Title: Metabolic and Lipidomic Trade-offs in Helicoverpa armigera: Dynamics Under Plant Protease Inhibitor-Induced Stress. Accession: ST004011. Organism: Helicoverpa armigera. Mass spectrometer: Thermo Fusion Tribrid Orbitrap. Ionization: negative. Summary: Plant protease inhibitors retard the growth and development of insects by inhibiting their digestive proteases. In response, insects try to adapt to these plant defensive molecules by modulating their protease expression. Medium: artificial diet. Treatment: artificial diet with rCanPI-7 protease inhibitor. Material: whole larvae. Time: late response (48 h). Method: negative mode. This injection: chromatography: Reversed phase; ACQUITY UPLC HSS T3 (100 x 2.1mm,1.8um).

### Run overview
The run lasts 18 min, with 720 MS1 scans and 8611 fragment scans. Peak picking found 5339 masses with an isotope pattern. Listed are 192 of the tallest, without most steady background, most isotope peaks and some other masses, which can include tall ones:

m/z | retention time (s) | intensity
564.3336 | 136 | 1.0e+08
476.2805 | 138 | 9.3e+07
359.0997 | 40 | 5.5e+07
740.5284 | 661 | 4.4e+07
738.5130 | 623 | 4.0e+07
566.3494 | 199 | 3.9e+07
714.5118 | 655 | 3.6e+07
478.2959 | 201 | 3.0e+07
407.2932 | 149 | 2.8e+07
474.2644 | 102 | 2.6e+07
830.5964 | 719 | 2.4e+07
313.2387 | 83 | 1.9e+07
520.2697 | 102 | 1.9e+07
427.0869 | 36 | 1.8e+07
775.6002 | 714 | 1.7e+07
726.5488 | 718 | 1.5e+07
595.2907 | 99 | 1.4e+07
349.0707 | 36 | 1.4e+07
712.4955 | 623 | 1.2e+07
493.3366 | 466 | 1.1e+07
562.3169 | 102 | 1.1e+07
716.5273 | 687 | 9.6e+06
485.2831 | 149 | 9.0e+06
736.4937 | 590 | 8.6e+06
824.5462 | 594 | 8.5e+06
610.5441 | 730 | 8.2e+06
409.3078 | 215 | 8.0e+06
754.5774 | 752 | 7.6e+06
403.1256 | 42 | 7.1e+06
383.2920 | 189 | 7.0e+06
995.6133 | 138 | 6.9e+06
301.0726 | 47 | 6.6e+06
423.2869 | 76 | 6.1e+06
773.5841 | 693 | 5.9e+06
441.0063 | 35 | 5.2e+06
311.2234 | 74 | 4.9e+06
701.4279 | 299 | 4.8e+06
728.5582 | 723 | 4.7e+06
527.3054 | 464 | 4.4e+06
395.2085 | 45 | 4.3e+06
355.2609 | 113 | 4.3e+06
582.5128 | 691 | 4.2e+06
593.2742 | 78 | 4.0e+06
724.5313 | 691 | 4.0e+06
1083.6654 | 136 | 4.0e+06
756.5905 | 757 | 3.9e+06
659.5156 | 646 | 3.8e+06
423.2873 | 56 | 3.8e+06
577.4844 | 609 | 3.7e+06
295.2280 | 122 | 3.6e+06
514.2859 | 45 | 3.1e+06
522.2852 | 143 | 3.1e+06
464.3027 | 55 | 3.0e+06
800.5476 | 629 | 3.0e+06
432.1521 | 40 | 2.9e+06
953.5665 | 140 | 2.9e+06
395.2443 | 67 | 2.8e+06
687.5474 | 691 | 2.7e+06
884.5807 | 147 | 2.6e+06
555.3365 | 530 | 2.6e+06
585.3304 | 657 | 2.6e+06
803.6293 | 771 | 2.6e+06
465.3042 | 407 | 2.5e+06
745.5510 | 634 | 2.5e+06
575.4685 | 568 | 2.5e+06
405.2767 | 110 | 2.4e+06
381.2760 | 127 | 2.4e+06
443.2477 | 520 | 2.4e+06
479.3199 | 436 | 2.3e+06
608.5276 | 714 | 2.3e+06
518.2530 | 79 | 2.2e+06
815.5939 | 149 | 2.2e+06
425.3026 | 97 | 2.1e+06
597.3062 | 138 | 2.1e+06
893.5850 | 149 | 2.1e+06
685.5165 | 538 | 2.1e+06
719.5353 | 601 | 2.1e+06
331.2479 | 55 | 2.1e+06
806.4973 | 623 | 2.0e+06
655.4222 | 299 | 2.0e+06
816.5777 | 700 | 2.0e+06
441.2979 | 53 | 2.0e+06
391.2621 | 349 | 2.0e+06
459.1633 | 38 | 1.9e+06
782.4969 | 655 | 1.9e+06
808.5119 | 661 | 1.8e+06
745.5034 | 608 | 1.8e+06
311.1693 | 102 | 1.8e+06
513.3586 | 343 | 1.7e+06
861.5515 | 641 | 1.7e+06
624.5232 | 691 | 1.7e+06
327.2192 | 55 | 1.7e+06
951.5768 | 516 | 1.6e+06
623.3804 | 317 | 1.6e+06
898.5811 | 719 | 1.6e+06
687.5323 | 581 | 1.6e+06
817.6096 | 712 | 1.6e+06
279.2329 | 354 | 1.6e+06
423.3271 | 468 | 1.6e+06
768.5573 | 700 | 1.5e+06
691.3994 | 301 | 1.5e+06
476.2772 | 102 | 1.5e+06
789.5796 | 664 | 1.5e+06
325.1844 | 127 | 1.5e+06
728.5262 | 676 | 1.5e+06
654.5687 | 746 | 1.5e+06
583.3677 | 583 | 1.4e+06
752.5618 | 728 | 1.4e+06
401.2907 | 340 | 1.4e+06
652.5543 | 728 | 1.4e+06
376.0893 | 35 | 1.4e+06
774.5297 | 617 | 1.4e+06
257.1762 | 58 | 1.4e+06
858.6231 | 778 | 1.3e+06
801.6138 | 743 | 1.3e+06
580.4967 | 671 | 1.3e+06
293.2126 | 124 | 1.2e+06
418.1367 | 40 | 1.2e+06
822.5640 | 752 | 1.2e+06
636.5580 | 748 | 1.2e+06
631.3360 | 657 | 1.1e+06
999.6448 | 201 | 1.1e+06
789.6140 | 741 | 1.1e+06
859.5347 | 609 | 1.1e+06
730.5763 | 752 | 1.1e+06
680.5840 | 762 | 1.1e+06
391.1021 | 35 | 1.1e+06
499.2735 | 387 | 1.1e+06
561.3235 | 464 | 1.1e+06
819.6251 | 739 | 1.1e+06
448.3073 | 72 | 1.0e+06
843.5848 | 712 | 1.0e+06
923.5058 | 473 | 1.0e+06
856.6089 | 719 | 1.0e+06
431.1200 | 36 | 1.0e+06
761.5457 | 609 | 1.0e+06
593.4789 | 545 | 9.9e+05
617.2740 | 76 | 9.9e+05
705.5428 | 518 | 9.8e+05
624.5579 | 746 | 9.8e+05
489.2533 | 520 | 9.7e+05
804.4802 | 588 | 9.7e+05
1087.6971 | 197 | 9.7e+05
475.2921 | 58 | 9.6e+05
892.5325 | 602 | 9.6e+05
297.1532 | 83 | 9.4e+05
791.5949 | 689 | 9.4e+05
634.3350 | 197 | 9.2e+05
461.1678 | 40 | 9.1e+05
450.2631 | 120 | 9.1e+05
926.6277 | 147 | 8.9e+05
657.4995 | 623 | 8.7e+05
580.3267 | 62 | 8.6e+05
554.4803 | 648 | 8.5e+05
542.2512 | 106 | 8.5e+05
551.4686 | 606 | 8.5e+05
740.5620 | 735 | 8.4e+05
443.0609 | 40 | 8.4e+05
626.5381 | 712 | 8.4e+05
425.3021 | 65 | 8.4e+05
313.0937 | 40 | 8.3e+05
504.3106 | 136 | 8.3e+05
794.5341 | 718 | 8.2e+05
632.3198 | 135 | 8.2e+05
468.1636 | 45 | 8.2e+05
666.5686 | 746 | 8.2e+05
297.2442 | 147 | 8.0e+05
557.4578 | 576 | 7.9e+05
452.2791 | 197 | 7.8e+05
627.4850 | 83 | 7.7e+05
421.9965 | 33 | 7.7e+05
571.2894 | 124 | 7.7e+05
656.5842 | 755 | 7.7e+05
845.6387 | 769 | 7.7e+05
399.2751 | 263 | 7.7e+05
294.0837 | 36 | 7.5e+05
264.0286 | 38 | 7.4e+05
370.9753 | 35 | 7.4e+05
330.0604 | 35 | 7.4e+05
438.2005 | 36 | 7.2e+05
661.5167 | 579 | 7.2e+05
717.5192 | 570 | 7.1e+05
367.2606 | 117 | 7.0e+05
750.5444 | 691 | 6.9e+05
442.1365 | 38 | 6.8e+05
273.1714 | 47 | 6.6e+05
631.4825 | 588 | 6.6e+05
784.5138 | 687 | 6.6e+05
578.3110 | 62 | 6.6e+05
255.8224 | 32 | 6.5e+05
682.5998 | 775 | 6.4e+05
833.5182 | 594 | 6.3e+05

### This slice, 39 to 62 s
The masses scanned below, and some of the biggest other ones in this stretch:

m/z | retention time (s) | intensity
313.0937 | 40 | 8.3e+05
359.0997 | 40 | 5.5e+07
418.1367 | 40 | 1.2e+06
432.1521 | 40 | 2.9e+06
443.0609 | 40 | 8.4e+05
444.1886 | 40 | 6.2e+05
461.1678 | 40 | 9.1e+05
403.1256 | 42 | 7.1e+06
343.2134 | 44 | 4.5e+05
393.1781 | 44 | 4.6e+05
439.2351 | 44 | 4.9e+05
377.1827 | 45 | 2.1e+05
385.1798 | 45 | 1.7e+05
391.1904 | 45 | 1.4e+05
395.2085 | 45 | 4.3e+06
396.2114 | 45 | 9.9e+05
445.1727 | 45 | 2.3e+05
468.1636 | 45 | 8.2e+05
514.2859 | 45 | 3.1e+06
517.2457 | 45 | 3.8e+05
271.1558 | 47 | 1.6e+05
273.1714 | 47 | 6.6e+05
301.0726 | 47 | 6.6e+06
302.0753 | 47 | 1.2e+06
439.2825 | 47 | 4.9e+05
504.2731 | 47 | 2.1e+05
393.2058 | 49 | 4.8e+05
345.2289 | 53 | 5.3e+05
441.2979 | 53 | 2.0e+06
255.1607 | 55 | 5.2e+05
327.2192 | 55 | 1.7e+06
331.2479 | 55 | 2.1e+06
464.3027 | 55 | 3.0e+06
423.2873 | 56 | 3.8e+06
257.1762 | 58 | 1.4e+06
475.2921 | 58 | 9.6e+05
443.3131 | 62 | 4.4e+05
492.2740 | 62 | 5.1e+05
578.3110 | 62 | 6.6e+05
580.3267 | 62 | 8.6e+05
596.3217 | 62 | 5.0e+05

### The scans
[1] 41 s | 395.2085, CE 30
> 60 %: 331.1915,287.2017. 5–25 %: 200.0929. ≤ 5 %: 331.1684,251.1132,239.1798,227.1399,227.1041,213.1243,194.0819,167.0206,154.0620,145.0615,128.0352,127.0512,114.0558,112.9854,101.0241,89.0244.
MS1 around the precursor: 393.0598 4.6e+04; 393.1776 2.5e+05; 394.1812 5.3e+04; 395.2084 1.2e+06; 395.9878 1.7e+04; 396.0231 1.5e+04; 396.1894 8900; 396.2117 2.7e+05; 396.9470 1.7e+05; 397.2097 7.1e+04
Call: C21H31O7-; most likely C20H30O5 as [M+HCOO]-. No structure assigned.
Chance of each structure for C20H30O5 [M+HCOO]-: 0.40 Andrographolide, C=C1CCC2C(C)(CO)C(O)CCC2(C)C1CC=C1C(=O)OCC1O | 0.07 C=C1CCC2C(C)(CO)C(O)CCC2(C)C1CC(O)C1=CCOC1=O | 0.04 C=C1CC(C)(CO)C2CC(O)CCC2(C)C1CC=C1C(=O)OCC1O | 0.49 something else
Peaks: 89.0244 = C3H5O3- | 287.2017 = C19H27O2- | 331.1915 = C20H27O4- (loss of CH2O2 + H2O)

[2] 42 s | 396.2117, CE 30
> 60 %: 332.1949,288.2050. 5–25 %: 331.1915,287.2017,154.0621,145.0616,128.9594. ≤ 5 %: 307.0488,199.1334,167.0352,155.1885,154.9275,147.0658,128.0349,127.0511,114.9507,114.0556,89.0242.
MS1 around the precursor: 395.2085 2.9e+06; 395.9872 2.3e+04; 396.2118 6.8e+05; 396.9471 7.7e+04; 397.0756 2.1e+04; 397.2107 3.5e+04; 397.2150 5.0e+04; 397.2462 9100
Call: The ion is C21H31O7-. What was isolated is the M+1 isotope of that ion.

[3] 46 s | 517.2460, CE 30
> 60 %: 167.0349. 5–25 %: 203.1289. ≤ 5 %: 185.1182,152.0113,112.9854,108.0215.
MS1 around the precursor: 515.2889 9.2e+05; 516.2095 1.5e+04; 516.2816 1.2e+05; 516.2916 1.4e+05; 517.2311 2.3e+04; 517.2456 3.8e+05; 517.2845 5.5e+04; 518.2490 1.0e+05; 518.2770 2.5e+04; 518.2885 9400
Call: Ion formula probably C28H37O9-.
Peaks: 167.0349 = C8H7O4- | 203.1289 = C10H19O4-

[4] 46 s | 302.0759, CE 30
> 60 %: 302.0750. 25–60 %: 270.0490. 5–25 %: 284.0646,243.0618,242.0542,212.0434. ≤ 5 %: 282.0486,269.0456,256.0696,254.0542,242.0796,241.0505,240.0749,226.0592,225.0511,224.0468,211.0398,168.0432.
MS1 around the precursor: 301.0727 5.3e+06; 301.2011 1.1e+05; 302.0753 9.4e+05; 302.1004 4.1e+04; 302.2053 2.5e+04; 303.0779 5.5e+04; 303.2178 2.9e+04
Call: The ion is C16H13O6-. What was isolated is the M+1 isotope of that ion.

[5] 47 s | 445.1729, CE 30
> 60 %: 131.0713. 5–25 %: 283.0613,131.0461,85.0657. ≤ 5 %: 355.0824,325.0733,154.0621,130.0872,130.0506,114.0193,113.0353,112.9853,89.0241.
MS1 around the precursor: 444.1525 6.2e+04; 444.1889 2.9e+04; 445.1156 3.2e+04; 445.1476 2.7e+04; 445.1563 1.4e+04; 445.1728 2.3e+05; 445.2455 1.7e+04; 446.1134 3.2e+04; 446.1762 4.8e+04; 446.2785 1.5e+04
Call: Ion formula probably C20H29O11-.
Chance of each structure for C19H28O9 [M+HCOO]-: 0.14 CCC(C)C(O)C(=O)OCc1ccc(OC2OC(CO)C(O)C(O)C2O)cc1 (in silico) | 0.86 something else
Peaks: 85.0657 = C5H9O- | 131.0713 = C6H11O3-

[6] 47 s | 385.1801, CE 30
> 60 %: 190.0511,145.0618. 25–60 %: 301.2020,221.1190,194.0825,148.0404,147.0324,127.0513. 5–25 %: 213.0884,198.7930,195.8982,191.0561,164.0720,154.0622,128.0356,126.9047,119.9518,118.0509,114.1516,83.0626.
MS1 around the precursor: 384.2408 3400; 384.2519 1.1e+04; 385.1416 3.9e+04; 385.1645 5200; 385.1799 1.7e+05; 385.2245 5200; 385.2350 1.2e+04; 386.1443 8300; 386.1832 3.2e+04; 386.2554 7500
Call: Elutes with scan 1, and the two masses fit one molecule, C20H30O5, as [M+HCOO]- there and [M+Cl]- here. From this scan alone: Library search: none. Ranked ion formulas (unconfirmed): C18H29N2O5S- 0.10.

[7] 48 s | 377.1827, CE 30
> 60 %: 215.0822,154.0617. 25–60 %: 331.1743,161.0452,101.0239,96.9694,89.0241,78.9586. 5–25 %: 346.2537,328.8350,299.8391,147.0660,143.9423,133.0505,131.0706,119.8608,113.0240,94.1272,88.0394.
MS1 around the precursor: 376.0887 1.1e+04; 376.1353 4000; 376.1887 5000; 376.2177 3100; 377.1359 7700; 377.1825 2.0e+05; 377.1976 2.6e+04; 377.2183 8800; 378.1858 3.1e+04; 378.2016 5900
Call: The ion is C17H29O9-. A better scan would help confirm this. Much of the strong signal is not assigned to this ion.

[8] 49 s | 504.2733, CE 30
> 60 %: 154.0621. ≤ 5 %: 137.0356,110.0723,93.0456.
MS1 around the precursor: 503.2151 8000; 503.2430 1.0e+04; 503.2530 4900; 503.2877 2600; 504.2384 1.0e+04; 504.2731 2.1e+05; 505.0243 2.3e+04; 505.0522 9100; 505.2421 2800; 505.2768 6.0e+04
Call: Ion formula probably C26H38N3O7-.
Peaks: 154.0621 = C6H8N3O2-

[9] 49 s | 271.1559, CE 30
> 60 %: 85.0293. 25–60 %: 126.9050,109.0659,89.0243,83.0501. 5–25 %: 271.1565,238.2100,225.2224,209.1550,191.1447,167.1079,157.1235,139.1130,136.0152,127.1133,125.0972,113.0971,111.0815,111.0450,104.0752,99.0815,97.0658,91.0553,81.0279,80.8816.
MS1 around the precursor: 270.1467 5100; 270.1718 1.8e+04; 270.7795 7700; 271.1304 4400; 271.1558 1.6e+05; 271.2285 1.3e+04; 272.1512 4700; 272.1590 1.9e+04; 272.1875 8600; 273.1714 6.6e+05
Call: C14H23O5-; most likely C14H24O5 as [M-H]-. No structure assigned.
Peaks: 83.0501 = C5H7O- | 85.0293 = C4H5O2- | 89.0243 = C3H5O3- | 91.0553 = C7H7- | 97.0658 = C6H9O- | 99.0815 = C6H11O- | 109.0659 = C7H9O- | 111.0450 = C6H7O2- | 111.0815 = C7H11O- | 113.0971 = C7H13O- | 125.0972 = C8H13O- | 127.1133 = C8H15O- | 139.1130 = C9H15O- | 157.1235 = C9H17O2- | 167.1079 = C10H15O2- | 191.1447 = C13H19O- (loss of CH4O4) | 209.1550 = C13H21O2- (loss of CH2O3) | 271.1565 = C14H23O5- precursor

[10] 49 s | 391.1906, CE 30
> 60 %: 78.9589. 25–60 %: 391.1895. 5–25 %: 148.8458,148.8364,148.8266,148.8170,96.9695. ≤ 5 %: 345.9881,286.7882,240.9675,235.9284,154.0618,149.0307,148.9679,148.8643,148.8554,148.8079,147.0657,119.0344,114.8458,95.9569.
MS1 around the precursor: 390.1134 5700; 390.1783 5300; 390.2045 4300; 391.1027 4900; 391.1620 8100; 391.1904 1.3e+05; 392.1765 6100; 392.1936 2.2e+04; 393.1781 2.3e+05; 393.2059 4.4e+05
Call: Ion formula probably C18H32O7P-. A better scan would help confirm this.
Peaks: 78.9589 = O3P- | 96.9695 = H2O4P- | 391.1895 = C18H32O7P- precursor

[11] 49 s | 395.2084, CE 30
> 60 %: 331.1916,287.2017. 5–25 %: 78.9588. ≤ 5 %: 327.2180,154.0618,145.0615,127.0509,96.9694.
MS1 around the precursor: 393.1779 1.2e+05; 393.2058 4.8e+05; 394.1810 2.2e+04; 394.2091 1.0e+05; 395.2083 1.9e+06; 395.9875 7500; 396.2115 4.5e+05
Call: Tentatively Andrographolide, C=C1CCC2C(C)(CO)C(O)CCC2(C)C1CC=C1C(=O)OCC1O or a related isomer (C20H30O5, [M+HCOO]-).
Chance of each structure for C20H30O5 [M+HCOO]-: 0.41 Andrographolide, C=C1CCC2C(C)(CO)C(O)CCC2(C)C1CC=C1C(=O)OCC1O | 0.07 C=C1CCC2C(C)(CO)C(O)CCC2(C)C1CC(O)C1=CCOC1=O | 0.04 C=C1CC(C)(CO)C2CC(O)CCC2(C)C1CC=C1C(=O)OCC1O | 0.48 something else
Peaks: 287.2017 = C19H27O2- | 331.1916 = C20H27O4- (loss of CH2O2 + H2O)

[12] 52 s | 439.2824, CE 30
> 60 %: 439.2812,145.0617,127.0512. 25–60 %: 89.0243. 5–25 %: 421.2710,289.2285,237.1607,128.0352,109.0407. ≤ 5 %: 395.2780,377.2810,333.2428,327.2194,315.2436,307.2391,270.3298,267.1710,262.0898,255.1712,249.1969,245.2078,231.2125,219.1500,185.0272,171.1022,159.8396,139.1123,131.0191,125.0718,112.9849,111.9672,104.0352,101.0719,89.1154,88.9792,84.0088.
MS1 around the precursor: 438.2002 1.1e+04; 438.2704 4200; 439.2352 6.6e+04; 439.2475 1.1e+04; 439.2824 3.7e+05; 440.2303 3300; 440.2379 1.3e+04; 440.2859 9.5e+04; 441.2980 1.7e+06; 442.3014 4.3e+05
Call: C23H39N2O6-; most likely C23H40N2O6 as [M-H]-. No structure assigned. Likely class: Carboxylic acids and derivatives.
Peaks: 89.0243 = C3H5O3- | 109.0407 = C5H5N2O- | 127.0512 = C5H7N2O2- | 128.0352 = C5H6NO3- | 145.0617 = C5H9N2O3- | 237.1607 = C13H21N2O2- | 289.2285 = C18H29N2O- | 421.2710 = C23H37N2O5- (loss of H2O) | 439.2812 = C23H39N2O6- precursor

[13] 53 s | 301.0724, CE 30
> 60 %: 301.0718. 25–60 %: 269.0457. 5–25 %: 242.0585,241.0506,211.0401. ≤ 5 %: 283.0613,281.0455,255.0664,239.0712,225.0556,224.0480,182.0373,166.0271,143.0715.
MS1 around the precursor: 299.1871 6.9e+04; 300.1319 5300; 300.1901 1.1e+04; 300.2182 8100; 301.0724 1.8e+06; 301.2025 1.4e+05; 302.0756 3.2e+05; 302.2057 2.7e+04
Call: The ion is C16H13O6-.
Peaks: 211.0401 = C13H7O3- (loss of C3H6O3) | 241.0506 = C14H9O4- (loss of C2H4O2) | 242.0585 = C14H10O4-• | 255.0664 = C15H11O4- (loss of CH2O2) | 269.0457 = C15H9O5- (loss of CH4O) | 283.0613 = C16H11O5- (loss of H2O) | 301.0718 = C16H13O6- precursor

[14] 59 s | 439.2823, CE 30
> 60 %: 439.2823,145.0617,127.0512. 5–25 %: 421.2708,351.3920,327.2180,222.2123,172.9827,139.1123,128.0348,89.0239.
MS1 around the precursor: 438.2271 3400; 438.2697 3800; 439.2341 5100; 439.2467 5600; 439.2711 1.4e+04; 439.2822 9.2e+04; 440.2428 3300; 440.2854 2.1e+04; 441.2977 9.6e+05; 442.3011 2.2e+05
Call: C23H39N2O6-; most likely C23H40N2O6 as [M-H]-. No structure assigned. Likely class: Carboxylic acids and derivatives.
Peaks: 89.0239 = C3H5O3- | 127.0512 = C5H7N2O2- | 128.0348 = C5H6NO3- | 139.1123 = C9H15O- | 145.0617 = C5H9N2O3- | 327.2180 = C18H31O5- | 421.2708 = C23H37N2O5- (loss of H2O) | 439.2823 = C23H39N2O6- precursor

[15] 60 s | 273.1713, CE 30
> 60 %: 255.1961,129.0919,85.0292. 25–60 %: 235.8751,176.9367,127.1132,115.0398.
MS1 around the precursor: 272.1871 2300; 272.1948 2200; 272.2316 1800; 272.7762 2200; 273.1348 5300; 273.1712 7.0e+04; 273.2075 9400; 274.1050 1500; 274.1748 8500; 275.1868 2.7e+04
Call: The ion is C14H25O5-.
Peaks: 85.0292 = C4H5O2- | 115.0398 = C5H7O3- | 127.1132 = C8H15O- | 129.0919 = C7H13O2-

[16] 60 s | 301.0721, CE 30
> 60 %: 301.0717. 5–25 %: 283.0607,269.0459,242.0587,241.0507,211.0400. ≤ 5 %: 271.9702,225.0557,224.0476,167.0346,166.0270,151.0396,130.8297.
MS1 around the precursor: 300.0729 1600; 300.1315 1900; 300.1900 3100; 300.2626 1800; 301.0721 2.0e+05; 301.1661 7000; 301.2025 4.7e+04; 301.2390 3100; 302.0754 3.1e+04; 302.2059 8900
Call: The ion is C16H13O6-.
Peaks: 151.0396 = C8H7O3- | 166.0270 = C8H6O4-• | 167.0346 = C8H7O4- | 211.0400 = C13H7O3- (loss of C3H6O3) | 224.0476 = C14H8O3-• | 225.0557 = C14H9O3- (loss of C2H4O3) | 241.0507 = C14H9O4- (loss of C2H4O2) | 242.0587 = C14H10O4-• | 269.0459 = C15H9O5- (loss of CH4O) | 283.0607 = C16H11O5- (loss of H2O) | 301.0717 = C16H13O6- precursor

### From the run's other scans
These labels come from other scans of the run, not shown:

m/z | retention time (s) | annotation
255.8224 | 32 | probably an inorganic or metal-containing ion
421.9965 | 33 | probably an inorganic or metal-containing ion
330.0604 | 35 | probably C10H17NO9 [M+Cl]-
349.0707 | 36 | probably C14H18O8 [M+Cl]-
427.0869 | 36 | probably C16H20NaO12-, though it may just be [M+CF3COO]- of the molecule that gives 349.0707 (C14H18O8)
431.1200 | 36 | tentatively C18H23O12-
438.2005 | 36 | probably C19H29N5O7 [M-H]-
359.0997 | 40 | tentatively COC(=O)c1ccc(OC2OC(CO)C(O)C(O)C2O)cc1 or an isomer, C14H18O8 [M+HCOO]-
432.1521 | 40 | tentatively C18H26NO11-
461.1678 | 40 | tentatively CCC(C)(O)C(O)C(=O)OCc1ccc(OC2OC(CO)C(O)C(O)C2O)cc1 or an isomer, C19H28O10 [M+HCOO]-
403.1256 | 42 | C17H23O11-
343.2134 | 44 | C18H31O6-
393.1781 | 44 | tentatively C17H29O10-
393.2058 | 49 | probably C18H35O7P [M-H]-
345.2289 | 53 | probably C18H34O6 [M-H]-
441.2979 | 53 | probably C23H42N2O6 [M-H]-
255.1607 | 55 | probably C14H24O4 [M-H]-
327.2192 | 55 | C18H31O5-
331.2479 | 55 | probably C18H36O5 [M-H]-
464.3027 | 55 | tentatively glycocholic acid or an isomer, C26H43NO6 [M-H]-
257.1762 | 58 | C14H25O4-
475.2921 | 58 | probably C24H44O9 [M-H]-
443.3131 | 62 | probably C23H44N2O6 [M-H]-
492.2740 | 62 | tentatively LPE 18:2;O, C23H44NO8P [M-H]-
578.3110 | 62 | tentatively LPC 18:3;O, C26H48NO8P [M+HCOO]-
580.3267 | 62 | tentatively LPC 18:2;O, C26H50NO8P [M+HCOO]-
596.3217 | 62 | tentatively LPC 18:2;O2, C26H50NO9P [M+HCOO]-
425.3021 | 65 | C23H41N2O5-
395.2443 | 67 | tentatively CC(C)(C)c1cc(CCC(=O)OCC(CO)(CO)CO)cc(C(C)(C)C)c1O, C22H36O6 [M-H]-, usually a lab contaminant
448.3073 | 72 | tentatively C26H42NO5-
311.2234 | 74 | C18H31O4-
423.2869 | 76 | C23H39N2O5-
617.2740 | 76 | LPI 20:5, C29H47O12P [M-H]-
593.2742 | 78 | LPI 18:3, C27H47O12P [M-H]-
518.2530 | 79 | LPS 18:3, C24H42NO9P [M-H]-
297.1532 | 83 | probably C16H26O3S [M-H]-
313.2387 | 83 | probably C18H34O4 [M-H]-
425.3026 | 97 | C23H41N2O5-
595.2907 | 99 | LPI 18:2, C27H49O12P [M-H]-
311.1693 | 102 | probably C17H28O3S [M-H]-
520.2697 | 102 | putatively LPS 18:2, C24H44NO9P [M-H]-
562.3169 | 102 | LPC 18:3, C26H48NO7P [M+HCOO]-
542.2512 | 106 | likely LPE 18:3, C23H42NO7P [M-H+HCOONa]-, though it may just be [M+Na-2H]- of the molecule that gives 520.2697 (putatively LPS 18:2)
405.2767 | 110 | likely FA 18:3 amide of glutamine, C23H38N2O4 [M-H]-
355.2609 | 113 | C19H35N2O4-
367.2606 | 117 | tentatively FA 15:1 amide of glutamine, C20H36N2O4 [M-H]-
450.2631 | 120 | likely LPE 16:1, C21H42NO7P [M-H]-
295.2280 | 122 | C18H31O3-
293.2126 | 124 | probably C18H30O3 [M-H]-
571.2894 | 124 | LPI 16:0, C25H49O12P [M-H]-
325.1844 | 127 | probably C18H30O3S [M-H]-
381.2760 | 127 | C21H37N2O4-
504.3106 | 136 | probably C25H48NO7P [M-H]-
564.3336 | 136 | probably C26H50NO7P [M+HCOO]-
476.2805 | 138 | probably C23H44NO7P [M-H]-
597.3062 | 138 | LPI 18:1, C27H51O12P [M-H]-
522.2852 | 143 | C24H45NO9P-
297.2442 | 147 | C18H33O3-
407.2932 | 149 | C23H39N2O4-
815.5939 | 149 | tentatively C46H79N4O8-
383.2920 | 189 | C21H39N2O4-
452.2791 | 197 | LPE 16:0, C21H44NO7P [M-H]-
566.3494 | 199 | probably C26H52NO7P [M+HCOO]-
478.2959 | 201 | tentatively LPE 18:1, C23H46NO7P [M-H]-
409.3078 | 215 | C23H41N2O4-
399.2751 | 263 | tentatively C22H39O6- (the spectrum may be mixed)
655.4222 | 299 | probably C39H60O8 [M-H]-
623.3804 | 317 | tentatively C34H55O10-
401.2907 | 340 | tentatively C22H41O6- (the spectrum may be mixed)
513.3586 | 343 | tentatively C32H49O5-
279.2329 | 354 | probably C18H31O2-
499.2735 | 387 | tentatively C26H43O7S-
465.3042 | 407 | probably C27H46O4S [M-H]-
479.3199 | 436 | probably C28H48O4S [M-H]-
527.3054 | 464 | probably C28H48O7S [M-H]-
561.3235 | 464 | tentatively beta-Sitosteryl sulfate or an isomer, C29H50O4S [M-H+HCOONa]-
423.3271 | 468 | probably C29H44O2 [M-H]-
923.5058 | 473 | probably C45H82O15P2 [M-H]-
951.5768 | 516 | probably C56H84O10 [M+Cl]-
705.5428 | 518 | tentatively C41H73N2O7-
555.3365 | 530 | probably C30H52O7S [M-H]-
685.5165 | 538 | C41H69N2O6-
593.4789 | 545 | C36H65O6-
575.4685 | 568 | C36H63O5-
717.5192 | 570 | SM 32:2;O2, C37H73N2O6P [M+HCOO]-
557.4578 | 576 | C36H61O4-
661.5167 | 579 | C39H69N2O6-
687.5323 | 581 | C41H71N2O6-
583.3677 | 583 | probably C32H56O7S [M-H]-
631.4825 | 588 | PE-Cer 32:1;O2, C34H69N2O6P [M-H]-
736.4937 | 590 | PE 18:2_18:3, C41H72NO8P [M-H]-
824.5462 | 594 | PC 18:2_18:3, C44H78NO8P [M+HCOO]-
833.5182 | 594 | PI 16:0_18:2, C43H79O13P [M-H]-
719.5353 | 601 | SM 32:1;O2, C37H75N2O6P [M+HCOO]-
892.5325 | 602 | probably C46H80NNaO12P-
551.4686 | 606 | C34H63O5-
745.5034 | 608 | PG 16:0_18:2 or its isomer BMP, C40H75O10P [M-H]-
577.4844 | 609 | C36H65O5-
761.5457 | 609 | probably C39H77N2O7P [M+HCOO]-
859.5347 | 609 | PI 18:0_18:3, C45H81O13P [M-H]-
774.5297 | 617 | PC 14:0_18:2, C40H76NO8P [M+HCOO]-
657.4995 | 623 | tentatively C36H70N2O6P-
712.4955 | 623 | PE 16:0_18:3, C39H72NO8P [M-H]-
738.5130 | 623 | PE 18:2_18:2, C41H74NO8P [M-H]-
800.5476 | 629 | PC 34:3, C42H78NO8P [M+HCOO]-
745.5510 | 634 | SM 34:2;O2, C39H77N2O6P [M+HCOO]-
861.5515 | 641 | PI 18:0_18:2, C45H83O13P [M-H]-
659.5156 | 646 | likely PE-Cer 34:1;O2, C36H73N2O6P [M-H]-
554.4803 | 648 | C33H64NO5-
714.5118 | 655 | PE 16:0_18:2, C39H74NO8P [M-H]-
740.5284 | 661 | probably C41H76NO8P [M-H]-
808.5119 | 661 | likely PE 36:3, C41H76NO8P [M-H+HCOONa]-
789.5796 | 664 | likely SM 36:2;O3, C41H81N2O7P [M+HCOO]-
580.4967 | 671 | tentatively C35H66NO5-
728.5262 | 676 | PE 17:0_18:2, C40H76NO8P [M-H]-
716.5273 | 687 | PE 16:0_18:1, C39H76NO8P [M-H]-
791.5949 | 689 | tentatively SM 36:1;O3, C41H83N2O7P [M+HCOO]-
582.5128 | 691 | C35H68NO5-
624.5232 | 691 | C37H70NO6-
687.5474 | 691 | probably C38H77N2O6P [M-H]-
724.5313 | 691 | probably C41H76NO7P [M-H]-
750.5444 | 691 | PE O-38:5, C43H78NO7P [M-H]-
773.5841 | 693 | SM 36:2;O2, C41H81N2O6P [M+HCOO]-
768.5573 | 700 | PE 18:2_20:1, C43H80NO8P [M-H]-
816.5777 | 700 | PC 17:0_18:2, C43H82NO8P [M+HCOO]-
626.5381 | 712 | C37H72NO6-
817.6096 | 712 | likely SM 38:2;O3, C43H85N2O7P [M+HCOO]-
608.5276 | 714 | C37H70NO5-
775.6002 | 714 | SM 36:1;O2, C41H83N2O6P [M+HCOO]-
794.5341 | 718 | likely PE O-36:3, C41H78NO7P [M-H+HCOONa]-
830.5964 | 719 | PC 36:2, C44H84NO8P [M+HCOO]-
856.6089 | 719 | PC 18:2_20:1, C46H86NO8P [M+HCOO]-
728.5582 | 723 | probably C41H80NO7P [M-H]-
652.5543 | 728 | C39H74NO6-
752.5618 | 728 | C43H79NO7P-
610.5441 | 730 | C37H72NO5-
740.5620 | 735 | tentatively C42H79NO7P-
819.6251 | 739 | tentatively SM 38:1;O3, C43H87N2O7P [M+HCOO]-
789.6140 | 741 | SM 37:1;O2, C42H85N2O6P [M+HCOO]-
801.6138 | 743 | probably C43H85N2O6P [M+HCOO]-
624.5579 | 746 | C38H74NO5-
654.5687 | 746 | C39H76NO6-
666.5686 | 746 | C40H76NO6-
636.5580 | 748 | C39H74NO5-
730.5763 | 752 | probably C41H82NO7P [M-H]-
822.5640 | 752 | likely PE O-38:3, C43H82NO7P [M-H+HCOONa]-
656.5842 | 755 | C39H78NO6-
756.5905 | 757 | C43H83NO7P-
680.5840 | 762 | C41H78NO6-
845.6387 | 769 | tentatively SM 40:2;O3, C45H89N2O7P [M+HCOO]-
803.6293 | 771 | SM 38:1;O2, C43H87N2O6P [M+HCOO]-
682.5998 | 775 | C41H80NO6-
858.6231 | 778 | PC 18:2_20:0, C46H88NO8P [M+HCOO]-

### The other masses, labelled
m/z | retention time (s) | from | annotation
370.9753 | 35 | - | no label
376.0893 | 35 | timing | probably [M+NO3]- of the molecule that gives 349.0707 (C14H18O8)
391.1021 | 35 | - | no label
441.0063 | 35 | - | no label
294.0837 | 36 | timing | probably [M-H]- of the molecule that gives 330.0604 (C10H17NO9)
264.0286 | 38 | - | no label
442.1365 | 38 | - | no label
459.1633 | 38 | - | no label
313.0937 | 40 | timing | probably [M-H]- of the molecule that gives 359.0997 (tentatively COC(=O)c1ccc(OC2OC(CO)C(O)C(O)C2O)cc1 or an isomer)
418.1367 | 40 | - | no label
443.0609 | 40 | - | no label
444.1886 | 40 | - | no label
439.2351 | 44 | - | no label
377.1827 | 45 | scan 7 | probably C17H29O9- (the spectrum may be mixed)
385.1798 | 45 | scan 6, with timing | probably [M+Cl]- of the molecule that gives 395.2085 (tentatively Andrographolide or an isomer)
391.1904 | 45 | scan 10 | tentatively C18H32O7P-
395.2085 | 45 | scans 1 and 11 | tentatively Andrographolide or an isomer, C20H30O5 [M+HCOO]-
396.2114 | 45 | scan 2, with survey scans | probably an isotope peak of 395.2085
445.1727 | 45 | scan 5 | tentatively C20H29O11-
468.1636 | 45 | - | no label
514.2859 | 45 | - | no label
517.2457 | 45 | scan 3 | tentatively C28H37O9-
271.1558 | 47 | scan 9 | probably C14H24O5 [M-H]-
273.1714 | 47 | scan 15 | C14H25O5-
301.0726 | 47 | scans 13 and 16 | C16H13O6-
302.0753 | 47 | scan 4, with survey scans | probably an isotope peak of 301.0726
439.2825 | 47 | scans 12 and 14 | probably C23H40N2O6 [M-H]-
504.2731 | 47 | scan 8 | tentatively C26H38N3O7-
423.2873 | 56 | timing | probably [M-H-H2O]- of the molecule that gives 441.2979 (C23H42N2O6)
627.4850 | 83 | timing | probably [2M-H]- of the molecule that gives 313.2387 (C18H34O4)
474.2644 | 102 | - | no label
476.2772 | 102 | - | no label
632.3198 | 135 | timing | probably [M+HCOO+HCOONa]- of the molecule that gives 564.3336 (C26H50NO7P)
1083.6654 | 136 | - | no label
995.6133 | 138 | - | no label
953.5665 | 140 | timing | probably [2M-H]- of the molecule that gives 476.2805 (C23H44NO7P)
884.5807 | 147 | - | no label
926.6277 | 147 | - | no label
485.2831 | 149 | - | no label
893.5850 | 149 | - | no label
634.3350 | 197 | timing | probably [M+HCOO+HCOONa]- of the molecule that gives 566.3494 (C26H52NO7P)
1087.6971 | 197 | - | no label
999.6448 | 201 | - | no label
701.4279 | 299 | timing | probably [M+HCOO]- of the molecule that gives 655.4222 (C39H60O8)
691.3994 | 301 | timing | probably [M+Cl]- of the molecule that gives 655.4222 (C39H60O8)
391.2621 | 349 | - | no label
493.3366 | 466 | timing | probably [M-H]- of the molecule that gives 561.3235 (tentatively beta-Sitosteryl sulfate or an isomer)
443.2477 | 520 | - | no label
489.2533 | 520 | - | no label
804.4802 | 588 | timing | probably [M-H+HCOONa]- of the molecule that gives 736.4937 (PE 18:2_18:3)
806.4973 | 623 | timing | probably [M-H+HCOONa]- of the molecule that gives 738.5130 (PE 18:2_18:2)
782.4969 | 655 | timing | probably [M-H+HCOONa]- of the molecule that gives 714.5118 (PE 16:0_18:2)
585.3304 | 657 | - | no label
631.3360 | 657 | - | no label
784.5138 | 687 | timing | probably [M-H+HCOONa]- of the molecule that gives 716.5273 (PE 16:0_18:1)
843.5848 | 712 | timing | probably [M+HCOO+HCOONa]- of the molecule that gives 775.6002 (SM 36:1;O2)
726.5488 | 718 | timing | probably [M-H]- of the molecule that gives 794.5341 (likely PE O-36:3)
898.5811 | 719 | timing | probably [M+HCOO+HCOONa]- of the molecule that gives 830.5964 (PC 36:2)
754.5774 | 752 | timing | probably [M-H]- of the molecule that gives 822.5640 (likely PE O-38:3)

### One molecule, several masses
- At 35 s, 2 masses probably come from one molecule, C10H17NO9: 330.0604 [M+Cl]- and 294.0837 [M-H]-.
- At 36 s, 2 masses probably come from one molecule, C14H18O8: 349.0707 [M+Cl]- and 376.0893 [M+NO3]-.
- At 40 s, 2 masses probably come from one molecule, tentatively COC(=O)c1ccc(OC2OC(CO)C(O)C(O)C2O)cc1 or an isomer (C14H18O8): 359.0997 [M+HCOO]- and 313.0937 [M-H]-.
- At 45 s, 2 masses probably come from one molecule, tentatively Andrographolide or an isomer (C20H30O5): 395.2085 [M+HCOO]- and 385.1798 [M+Cl]-.
- At 53 s, 2 masses probably come from one molecule, C23H42N2O6: 441.2979 [M-H]- and 423.2873 [M-H-H2O]-.
- At 83 s, 2 masses probably come from one molecule, C18H34O4: 313.2387 [M-H]- and 627.4850 [2M-H]-.
- At 136 s, 2 masses probably come from one molecule, C26H50NO7P: 564.3336 [M+HCOO]- and 632.3198 [M+HCOO+HCOONa]-.
- At 138 s, 2 masses probably come from one molecule, C23H44NO7P: 476.2805 [M-H]- and 953.5665 [2M-H]-.
- At 199 s, 2 masses probably come from one molecule, C26H52NO7P: 566.3494 [M+HCOO]- and 634.3350 [M+HCOO+HCOONa]-.
- At 299 s, 3 masses probably come from one molecule, C39H60O8: 655.4222 [M-H]-, 701.4279 [M+HCOO]- and 691.3994 [M+Cl]-.
- At 464 s, 2 masses probably come from one molecule, tentatively beta-Sitosteryl sulfate or an isomer (C29H50O4S): 561.3235 [M-H+HCOONa]- and 493.3366 [M-H]-.
- At 590 s, 2 masses probably come from one molecule, PE 18:2_18:3 (C41H72NO8P): 736.4937 [M-H]- and 804.4802 [M-H+HCOONa]-.
- At 623 s, 2 masses probably come from one molecule, PE 18:2_18:2 (C41H74NO8P): 738.5130 [M-H]- and 806.4973 [M-H+HCOONa]-.
- At 655 s, 2 masses probably come from one molecule, PE 16:0_18:2 (C39H74NO8P): 714.5118 [M-H]- and 782.4969 [M-H+HCOONa]-.
- At 687 s, 2 masses probably come from one molecule, PE 16:0_18:1 (C39H76NO8P): 716.5273 [M-H]- and 784.5138 [M-H+HCOONa]-.
- At 714 s, 2 masses probably come from one molecule, SM 36:1;O2 (C41H83N2O6P): 775.6002 [M+HCOO]- and 843.5848 [M+HCOO+HCOONa]-.
- At 718 s, 2 masses probably come from one molecule, likely PE O-36:3 (C41H78NO7P): 794.5341 [M-H+HCOONa]- and 726.5488 [M-H]-.
- At 719 s, 2 masses probably come from one molecule, PC 36:2 (C44H84NO8P): 830.5964 [M+HCOO]- and 898.5811 [M+HCOO+HCOONa]-.
- At 752 s, 2 masses probably come from one molecule, likely PE O-38:3 (C43H82NO7P): 822.5640 [M-H+HCOONa]- and 754.5774 [M-H]-.